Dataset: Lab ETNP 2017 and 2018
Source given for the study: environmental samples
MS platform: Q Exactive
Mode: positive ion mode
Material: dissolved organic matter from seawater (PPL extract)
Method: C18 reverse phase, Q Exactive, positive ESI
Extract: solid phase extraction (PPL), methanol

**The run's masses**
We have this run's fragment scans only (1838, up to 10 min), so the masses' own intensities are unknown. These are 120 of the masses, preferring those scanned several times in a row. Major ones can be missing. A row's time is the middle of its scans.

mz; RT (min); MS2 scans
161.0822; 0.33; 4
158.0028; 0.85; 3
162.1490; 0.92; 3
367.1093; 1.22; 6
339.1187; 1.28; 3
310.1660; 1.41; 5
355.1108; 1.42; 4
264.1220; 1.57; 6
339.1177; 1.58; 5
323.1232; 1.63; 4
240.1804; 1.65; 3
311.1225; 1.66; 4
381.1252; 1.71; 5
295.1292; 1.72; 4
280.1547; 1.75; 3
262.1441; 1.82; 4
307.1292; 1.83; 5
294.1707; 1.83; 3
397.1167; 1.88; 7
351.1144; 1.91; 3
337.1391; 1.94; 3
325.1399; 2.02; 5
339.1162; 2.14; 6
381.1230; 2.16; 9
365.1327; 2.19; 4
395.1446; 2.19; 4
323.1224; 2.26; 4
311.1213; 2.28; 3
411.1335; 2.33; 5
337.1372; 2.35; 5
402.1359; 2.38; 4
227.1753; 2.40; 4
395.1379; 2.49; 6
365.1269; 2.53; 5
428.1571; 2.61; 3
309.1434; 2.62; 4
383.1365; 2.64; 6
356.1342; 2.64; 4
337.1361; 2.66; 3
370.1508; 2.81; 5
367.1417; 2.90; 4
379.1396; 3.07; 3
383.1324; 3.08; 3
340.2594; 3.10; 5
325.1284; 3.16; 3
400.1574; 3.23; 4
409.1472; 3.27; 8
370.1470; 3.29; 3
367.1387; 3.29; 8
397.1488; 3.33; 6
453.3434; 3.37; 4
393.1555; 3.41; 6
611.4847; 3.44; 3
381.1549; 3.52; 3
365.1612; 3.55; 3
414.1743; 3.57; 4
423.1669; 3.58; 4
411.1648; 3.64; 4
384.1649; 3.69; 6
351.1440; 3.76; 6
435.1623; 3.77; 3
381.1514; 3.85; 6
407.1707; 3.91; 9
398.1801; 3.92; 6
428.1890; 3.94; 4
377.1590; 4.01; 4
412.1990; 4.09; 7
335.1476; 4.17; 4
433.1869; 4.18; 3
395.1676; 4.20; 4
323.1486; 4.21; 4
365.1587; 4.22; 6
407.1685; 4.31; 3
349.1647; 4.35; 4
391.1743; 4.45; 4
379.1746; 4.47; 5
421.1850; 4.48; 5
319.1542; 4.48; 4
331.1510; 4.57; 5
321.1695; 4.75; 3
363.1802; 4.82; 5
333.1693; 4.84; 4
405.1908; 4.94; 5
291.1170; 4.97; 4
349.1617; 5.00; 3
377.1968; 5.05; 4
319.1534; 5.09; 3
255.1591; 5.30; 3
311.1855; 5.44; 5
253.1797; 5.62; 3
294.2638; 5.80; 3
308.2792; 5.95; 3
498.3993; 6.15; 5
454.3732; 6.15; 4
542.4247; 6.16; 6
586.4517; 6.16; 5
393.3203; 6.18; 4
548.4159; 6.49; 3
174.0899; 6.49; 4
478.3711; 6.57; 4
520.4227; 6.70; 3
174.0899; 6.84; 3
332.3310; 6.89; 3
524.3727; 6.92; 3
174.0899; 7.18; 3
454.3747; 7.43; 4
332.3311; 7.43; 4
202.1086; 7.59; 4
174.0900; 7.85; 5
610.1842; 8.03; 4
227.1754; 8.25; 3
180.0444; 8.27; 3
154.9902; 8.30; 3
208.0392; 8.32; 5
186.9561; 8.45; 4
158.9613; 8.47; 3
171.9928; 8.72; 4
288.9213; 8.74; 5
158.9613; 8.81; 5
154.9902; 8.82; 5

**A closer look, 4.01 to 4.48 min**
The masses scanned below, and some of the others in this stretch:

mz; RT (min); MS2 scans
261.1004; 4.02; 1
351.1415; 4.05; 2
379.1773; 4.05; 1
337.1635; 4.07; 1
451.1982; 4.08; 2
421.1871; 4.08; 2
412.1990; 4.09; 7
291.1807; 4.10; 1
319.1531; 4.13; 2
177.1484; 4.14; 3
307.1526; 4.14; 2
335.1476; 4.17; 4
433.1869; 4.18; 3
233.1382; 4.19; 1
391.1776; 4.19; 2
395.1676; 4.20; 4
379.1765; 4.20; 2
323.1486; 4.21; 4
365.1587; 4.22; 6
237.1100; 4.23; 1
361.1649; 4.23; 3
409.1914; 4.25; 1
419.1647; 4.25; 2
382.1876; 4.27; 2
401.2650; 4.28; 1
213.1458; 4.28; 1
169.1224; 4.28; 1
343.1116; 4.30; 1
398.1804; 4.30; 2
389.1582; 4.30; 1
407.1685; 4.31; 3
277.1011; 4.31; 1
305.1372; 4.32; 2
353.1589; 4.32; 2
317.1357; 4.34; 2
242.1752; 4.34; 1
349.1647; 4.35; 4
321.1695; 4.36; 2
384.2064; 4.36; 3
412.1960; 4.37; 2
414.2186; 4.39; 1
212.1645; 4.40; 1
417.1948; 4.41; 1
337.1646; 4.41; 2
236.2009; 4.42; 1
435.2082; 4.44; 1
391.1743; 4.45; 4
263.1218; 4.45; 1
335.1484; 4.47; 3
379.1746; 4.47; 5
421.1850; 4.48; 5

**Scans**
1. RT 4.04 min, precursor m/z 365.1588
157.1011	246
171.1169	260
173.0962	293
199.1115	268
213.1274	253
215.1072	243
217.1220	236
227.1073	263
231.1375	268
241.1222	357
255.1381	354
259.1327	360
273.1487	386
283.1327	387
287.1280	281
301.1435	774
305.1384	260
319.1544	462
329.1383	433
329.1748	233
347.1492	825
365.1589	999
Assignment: Composition C19H25O7+; not identified further. Estimated probability 1.00.
Fragment ions:
  365.1589: C19H25O7+ precursor
  347.1492: C19H23O6+
  329.1383: C19H21O5+
  319.1544: C18H23O5+
  305.1384: C17H21O5+
  301.1435: C18H21O4+
  287.1280: C17H19O4+
  283.1327: C18H19O3+
  273.1487: C17H21O3+
  259.1327: C16H19O3+
  255.1381: C17H19O2+
  241.1222: C16H17O2+
  231.1375: C15H19O2+
  227.1073: C15H15O2+
  217.1220: C14H17O2+
  215.1072: C14H15O2+
  213.1274: C15H17O+
  199.1115: C14H15O+
  173.0962: C12H13O+
  171.1169: C13H15+
  157.1011: C12H13+

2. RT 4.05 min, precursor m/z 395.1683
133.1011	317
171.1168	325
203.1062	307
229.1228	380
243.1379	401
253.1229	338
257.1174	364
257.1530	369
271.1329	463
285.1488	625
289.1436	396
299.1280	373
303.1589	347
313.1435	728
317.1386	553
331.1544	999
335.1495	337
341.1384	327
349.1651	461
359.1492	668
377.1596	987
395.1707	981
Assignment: C20H27O8+; most likely C20H26O8 as [M+H]+. No structure assigned. Estimated probability 0.87.
Fragment ions:
  395.1707: C20H27O8+ precursor
  377.1596: C20H25O7+
  359.1492: C20H23O6+
  349.1651: C19H25O6+
  341.1384: C20H21O5+
  335.1495: C18H23O6+
  331.1544: C19H23O5+
  317.1386: C18H21O5+
  313.1435: C19H21O4+
  303.1589: C18H23O4+
  299.1280: C18H19O4+
  289.1436: C17H21O4+
  285.1488: C18H21O3+
  271.1329: C17H19O3+
  257.1530: C17H21O2+
  257.1174: C16H17O3+
  253.1229: C17H17O2+
  243.1379: C16H19O2+
  229.1228: C15H17O2+
  203.1062: C13H15O2+
  171.1168: C13H15+
  133.1011: C10H13+

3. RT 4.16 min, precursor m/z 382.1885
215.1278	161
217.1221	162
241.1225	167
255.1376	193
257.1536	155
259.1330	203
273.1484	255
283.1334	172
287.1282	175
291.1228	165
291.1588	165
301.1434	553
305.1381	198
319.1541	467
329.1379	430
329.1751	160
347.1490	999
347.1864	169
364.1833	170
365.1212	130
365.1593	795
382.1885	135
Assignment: Not annotated.

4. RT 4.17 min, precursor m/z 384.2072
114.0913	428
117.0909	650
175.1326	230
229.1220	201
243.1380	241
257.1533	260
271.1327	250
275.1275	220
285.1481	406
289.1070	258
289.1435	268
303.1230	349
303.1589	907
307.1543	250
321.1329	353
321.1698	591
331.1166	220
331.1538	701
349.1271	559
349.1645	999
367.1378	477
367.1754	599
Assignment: Low-mass fragments fit 117.0909 C6H13O2+, 114.0913 C6H12NO+.

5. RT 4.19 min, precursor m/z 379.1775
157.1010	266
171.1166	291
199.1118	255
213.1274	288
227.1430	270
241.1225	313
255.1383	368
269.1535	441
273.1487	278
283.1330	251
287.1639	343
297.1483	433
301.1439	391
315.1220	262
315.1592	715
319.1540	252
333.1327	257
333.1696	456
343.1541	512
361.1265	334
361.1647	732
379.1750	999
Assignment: Likely calcium adduct ion: CaC16H34NO4Cl+. Estimated probability 0.55.

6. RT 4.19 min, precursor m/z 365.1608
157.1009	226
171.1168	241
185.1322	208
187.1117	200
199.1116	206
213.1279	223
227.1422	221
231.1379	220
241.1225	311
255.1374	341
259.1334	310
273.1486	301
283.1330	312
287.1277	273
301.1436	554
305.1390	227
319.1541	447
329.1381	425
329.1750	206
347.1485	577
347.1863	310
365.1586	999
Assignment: C19H25O7+; most likely C19H24O7 as [M+H]+. No structure assigned. Estimated probability 0.89.
Fragment ions:
  365.1586: C19H25O7+ precursor
  347.1485: C19H23O6+
  329.1381: C19H21O5+
  319.1541: C18H23O5+
  305.1390: C17H21O5+
  301.1436: C18H21O4+
  287.1277: C17H19O4+
  283.1330: C18H19O3+
  273.1486: C17H21O3+
  259.1334: C16H19O3+
  255.1374: C17H19O2+
  241.1225: C16H17O2+
  231.1379: C15H19O2+
  227.1422: C16H19O+
  213.1279: C15H17O+
  199.1116: C14H15O+
  187.1117: C13H15O+
  185.1322: C14H17+
  171.1168: C13H15+
  157.1009: C12H13+

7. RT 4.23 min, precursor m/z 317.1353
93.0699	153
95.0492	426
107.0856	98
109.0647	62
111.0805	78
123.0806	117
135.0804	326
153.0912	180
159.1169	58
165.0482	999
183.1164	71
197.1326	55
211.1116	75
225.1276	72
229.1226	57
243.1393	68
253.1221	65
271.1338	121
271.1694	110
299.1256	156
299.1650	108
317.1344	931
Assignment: Ion formula probably C13H21N2O7+. The call may need more than this one scan.

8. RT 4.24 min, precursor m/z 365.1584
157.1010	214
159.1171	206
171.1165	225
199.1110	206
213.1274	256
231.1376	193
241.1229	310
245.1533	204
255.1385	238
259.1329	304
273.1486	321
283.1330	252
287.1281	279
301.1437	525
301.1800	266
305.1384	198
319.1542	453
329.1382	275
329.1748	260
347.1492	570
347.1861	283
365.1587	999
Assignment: C19H25O7+; most likely C19H24O7 as [M+H]+. No structure assigned. Estimated probability 0.88.
Fragment ions:
  365.1587: C19H25O7+ precursor
  347.1492: C19H23O6+
  329.1382: C19H21O5+
  319.1542: C18H23O5+
  305.1384: C17H21O5+
  301.1437: C18H21O4+
  287.1281: C17H19O4+
  283.1330: C18H19O3+
  273.1486: C17H21O3+
  259.1329: C16H19O3+
  255.1385: C17H19O2+
  245.1533: C16H21O2+
  241.1229: C16H17O2+
  231.1376: C15H19O2+
  213.1274: C15H17O+
  199.1110: C14H15O+
  171.1165: C13H15+
  159.1171: C12H15+
  157.1010: C12H13+

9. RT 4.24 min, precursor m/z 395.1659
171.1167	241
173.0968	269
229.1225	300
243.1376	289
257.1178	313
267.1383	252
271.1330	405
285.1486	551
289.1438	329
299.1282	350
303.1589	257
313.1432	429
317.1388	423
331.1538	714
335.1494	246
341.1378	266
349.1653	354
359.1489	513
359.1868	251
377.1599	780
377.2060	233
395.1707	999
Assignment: Low-mass fragments fit 171.1167 C13H15+.

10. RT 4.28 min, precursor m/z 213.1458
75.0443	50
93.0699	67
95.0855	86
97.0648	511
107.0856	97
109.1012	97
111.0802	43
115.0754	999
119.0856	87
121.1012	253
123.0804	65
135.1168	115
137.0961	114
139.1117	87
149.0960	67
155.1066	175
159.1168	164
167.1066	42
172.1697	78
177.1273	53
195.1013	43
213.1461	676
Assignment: Tentative formulas, best first: C10H22NaO3+ 0.17. Low-mass fragments fit 155.1066 C9H15O2+, 139.1117 C9H15O+, 137.0961 C9H13O+, 75.0443 C3H7O2+.

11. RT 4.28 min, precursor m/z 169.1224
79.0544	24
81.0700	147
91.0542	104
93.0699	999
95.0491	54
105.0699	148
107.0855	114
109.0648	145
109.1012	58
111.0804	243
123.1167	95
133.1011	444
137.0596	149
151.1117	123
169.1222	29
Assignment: C10H17O2+; most likely C10H16O2 as [M+H]+. No structure assigned. Estimated probability 0.85.
Fragment ions:
  169.1222: C10H17O2+ precursor
  151.1117: C10H15O+
  133.1011: C10H13+
  123.1167: C9H15+
  111.0804: C7H11O+
  109.1012: C8H13+
  109.0648: C7H9O+
  107.0855: C8H11+
  105.0699: C8H9+
  95.0491: C6H7O+
  93.0699: C7H9+
  91.0542: C7H7+
  81.0700: C6H9+

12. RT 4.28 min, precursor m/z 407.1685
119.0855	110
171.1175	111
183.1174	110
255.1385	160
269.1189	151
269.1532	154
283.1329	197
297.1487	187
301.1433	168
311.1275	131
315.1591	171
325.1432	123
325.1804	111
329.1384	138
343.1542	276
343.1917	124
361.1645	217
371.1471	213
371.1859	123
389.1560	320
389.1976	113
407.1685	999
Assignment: C21H27O8+; most likely C21H26O8 as [M+H]+. No structure assigned. Estimated probability 0.85.
Fragment ions:
  407.1685: C21H27O8+ precursor
  361.1645: C20H25O6+
  343.1542: C20H23O5+
  329.1384: C19H21O5+
  325.1432: C20H21O4+
  315.1591: C19H23O4+
  311.1275: C19H19O4+
  301.1433: C18H21O4+
  297.1487: C19H21O3+
  283.1329: C18H19O3+
  269.1532: C18H21O2+
  255.1385: C17H19O2+
  183.1174: C14H15+
  171.1175: C13H15+
  119.0855: C9H11+

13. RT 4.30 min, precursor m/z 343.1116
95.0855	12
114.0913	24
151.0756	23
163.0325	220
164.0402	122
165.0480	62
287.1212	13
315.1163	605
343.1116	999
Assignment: Tentative formulas, best first: C18H19N2O3S+ 0.54. Top candidate: [M+H]+ of C18H18N2O3S. Under C18H19N2O3S+: fragment formulas: 315.1163 C17H19N2O2S+, 165.0480 C8H9N2S+, 163.0325 C8H7N2S+. Neutral losses: CO to 315.1163.

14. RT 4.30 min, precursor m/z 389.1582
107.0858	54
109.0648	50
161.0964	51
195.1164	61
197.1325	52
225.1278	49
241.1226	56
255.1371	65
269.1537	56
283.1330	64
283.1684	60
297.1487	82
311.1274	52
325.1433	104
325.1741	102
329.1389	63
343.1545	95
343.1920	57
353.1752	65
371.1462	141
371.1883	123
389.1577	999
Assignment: Elutes with scan 12, and the two masses fit one molecule, C21H26O8, as [M+H]+ there and [M+H-H2O]+ here. The ion is then C21H25O7+.
Fragment ions:
  389.1577: C21H25O7+ precursor
  343.1545: C20H23O5+
  329.1389: C19H21O5+
  325.1433: C20H21O4+
  311.1274: C19H19O4+
  297.1487: C19H21O3+
  283.1684: C19H23O2+
  283.1330: C18H19O3+
  269.1537: C18H21O2+
  255.1371: C17H19O2+
  241.1226: C16H17O2+
  225.1278: C16H17O+
  197.1325: C15H17+
  195.1164: C15H15+
  161.0964: C11H13O+
  109.0648: C7H9O+
  107.0858: C8H11+

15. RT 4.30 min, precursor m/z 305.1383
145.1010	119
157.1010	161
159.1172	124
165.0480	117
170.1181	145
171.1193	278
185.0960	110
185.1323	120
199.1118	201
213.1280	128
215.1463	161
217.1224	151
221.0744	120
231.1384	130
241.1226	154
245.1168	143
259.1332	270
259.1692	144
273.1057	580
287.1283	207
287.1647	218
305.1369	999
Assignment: Composition C17H21O5+; not identified further. Estimated probability 0.95.
Fragment ions:
  305.1369: C17H21O5+ precursor
  287.1283: C17H19O4+
  259.1332: C16H19O3+
  245.1168: C15H17O3+
  241.1226: C16H17O2+
  231.1384: C15H19O2+
  217.1224: C14H17O2+
  213.1280: C15H17O+
  199.1118: C14H15O+
  185.1323: C14H17+
  185.0960: C13H13O+
  159.1172: C12H15+
  157.1010: C12H13+
  145.1010: C11H13+

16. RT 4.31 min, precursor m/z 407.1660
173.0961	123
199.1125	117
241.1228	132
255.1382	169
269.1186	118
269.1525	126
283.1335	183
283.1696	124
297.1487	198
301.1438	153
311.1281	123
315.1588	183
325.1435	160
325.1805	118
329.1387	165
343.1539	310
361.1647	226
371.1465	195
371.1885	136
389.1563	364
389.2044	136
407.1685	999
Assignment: Neutral losses: H2O to 389.1563, HCl to 371.1885.

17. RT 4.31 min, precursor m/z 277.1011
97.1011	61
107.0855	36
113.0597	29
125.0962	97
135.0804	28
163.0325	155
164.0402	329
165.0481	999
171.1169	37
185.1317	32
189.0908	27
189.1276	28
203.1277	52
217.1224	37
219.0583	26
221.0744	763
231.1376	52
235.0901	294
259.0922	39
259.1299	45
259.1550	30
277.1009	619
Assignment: Tentative formulas, best first: C14H17N2O2S+ 0.71. Under C14H17N2O2S+: assigned product ions: 235.0901 C12H15N2OS+, 221.0744 C11H13N2OS+, 165.0481 C8H9N2S+, 163.0325 C8H7N2S+, 125.0962 C8H13O+, 97.1011 C7H13+. Neutral losses: C2H2O to 235.0901.

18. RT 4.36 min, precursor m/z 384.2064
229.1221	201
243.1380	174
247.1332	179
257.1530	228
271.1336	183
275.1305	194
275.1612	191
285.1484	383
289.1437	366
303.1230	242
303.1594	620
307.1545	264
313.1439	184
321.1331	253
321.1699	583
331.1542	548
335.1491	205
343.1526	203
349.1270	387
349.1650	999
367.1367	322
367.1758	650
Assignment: Not annotated.

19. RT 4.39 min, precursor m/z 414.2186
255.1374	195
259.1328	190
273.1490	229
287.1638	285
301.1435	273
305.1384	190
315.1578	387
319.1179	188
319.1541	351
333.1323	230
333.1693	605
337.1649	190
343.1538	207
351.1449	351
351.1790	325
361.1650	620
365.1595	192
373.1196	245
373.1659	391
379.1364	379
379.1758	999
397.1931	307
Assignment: Neutral losses: NH3 to 397.1931.

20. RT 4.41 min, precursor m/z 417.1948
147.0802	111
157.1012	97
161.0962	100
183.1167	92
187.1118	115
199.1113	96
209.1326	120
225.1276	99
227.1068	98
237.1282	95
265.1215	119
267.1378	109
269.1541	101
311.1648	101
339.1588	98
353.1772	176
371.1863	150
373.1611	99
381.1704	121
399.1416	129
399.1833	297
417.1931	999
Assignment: Ion formula probably C19H30NO9+. What was isolated is the M+1 isotope of that ion. Estimated probability 0.73.

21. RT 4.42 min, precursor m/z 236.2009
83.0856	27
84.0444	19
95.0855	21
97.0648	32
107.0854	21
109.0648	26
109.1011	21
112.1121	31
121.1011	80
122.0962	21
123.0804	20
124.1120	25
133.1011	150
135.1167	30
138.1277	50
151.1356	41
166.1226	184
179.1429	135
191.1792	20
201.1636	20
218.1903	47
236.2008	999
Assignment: Composition C15H26NO+; not identified further. Estimated probability 0.98.
Fragment ions:
  236.2008: C15H26NO+ precursor
  218.1903: C15H24N+
  201.1636: C15H21+
  191.1792: C14H23+
  179.1429: C12H19O+
  166.1226: C10H16NO+
  138.1277: C9H16N+
  135.1167: C10H15+
  133.1011: C10H13+
  124.1120: C8H14N+
  123.0804: C8H11O+
  122.0962: C8H12N+
  121.1011: C9H13+
  112.1121: C7H14N+
  109.1011: C8H13+
  109.0648: C7H9O+
  107.0854: C8H11+
  97.0648: C6H9O+
  95.0855: C7H11+
  84.0444: C4H6NO+
  83.0856: C6H11+

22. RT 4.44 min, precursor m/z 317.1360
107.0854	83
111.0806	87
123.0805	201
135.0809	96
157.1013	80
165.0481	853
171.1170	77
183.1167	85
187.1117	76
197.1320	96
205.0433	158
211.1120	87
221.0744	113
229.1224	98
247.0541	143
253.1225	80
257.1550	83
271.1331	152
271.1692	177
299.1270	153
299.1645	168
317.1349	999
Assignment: Ion formula probably C16H22NaO5+.

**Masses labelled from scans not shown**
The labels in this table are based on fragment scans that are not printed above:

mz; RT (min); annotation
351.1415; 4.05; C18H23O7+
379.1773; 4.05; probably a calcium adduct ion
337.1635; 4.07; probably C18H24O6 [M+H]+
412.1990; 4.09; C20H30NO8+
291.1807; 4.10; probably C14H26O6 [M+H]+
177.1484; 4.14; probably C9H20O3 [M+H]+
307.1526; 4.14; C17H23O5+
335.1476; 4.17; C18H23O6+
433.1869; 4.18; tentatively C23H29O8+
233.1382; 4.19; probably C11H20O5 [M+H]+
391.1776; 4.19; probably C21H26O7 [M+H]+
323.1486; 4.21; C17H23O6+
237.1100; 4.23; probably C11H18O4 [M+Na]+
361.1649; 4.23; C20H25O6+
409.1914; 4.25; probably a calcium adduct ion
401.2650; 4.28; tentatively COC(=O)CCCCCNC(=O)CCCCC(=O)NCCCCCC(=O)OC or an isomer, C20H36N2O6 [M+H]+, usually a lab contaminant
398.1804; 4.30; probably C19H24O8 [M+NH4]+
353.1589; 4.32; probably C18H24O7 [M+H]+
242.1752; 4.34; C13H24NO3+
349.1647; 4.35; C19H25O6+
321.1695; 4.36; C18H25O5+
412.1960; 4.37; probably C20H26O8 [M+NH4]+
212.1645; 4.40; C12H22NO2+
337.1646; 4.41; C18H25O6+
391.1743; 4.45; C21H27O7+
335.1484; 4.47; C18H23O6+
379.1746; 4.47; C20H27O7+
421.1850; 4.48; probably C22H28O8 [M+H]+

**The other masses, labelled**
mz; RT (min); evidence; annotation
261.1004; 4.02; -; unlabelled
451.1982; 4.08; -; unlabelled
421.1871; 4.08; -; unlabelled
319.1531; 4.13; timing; probably [M+H-H2O]+ of the molecule that gives 337.1635 (C18H24O6)
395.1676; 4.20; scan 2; probably C20H26O8 [M+H]+
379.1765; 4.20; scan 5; probably a calcium adduct ion
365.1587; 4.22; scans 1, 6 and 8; probably C19H24O7 [M+H]+
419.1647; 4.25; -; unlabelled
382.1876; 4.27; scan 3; unlabelled
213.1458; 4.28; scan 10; unlabelled
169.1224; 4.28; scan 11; probably C10H16O2 [M+H]+
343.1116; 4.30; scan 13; unlabelled
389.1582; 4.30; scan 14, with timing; probably [M+H-H2O]+ of the molecule that gives 407.1685 (C21H26O8)
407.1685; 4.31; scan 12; probably C21H26O8 [M+H]+
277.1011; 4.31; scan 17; unlabelled
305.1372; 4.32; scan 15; C17H21O5+
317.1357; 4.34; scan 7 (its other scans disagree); tentatively C13H21N2O7+
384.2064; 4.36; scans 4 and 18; unlabelled
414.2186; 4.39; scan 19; unlabelled
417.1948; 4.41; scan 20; perhaps an isotope peak of C19H30NO9+
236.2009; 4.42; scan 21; C15H26NO+
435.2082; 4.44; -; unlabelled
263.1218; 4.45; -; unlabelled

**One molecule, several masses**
- At 4.07 min, 2 masses probably come from one molecule, C18H24O6: 337.1635 [M+H]+ and 319.1531 [M+H-H2O]+.
- At 4.31 min, 2 masses probably come from one molecule, C21H26O8: 407.1685 [M+H]+ and 389.1582 [M+H-H2O]+.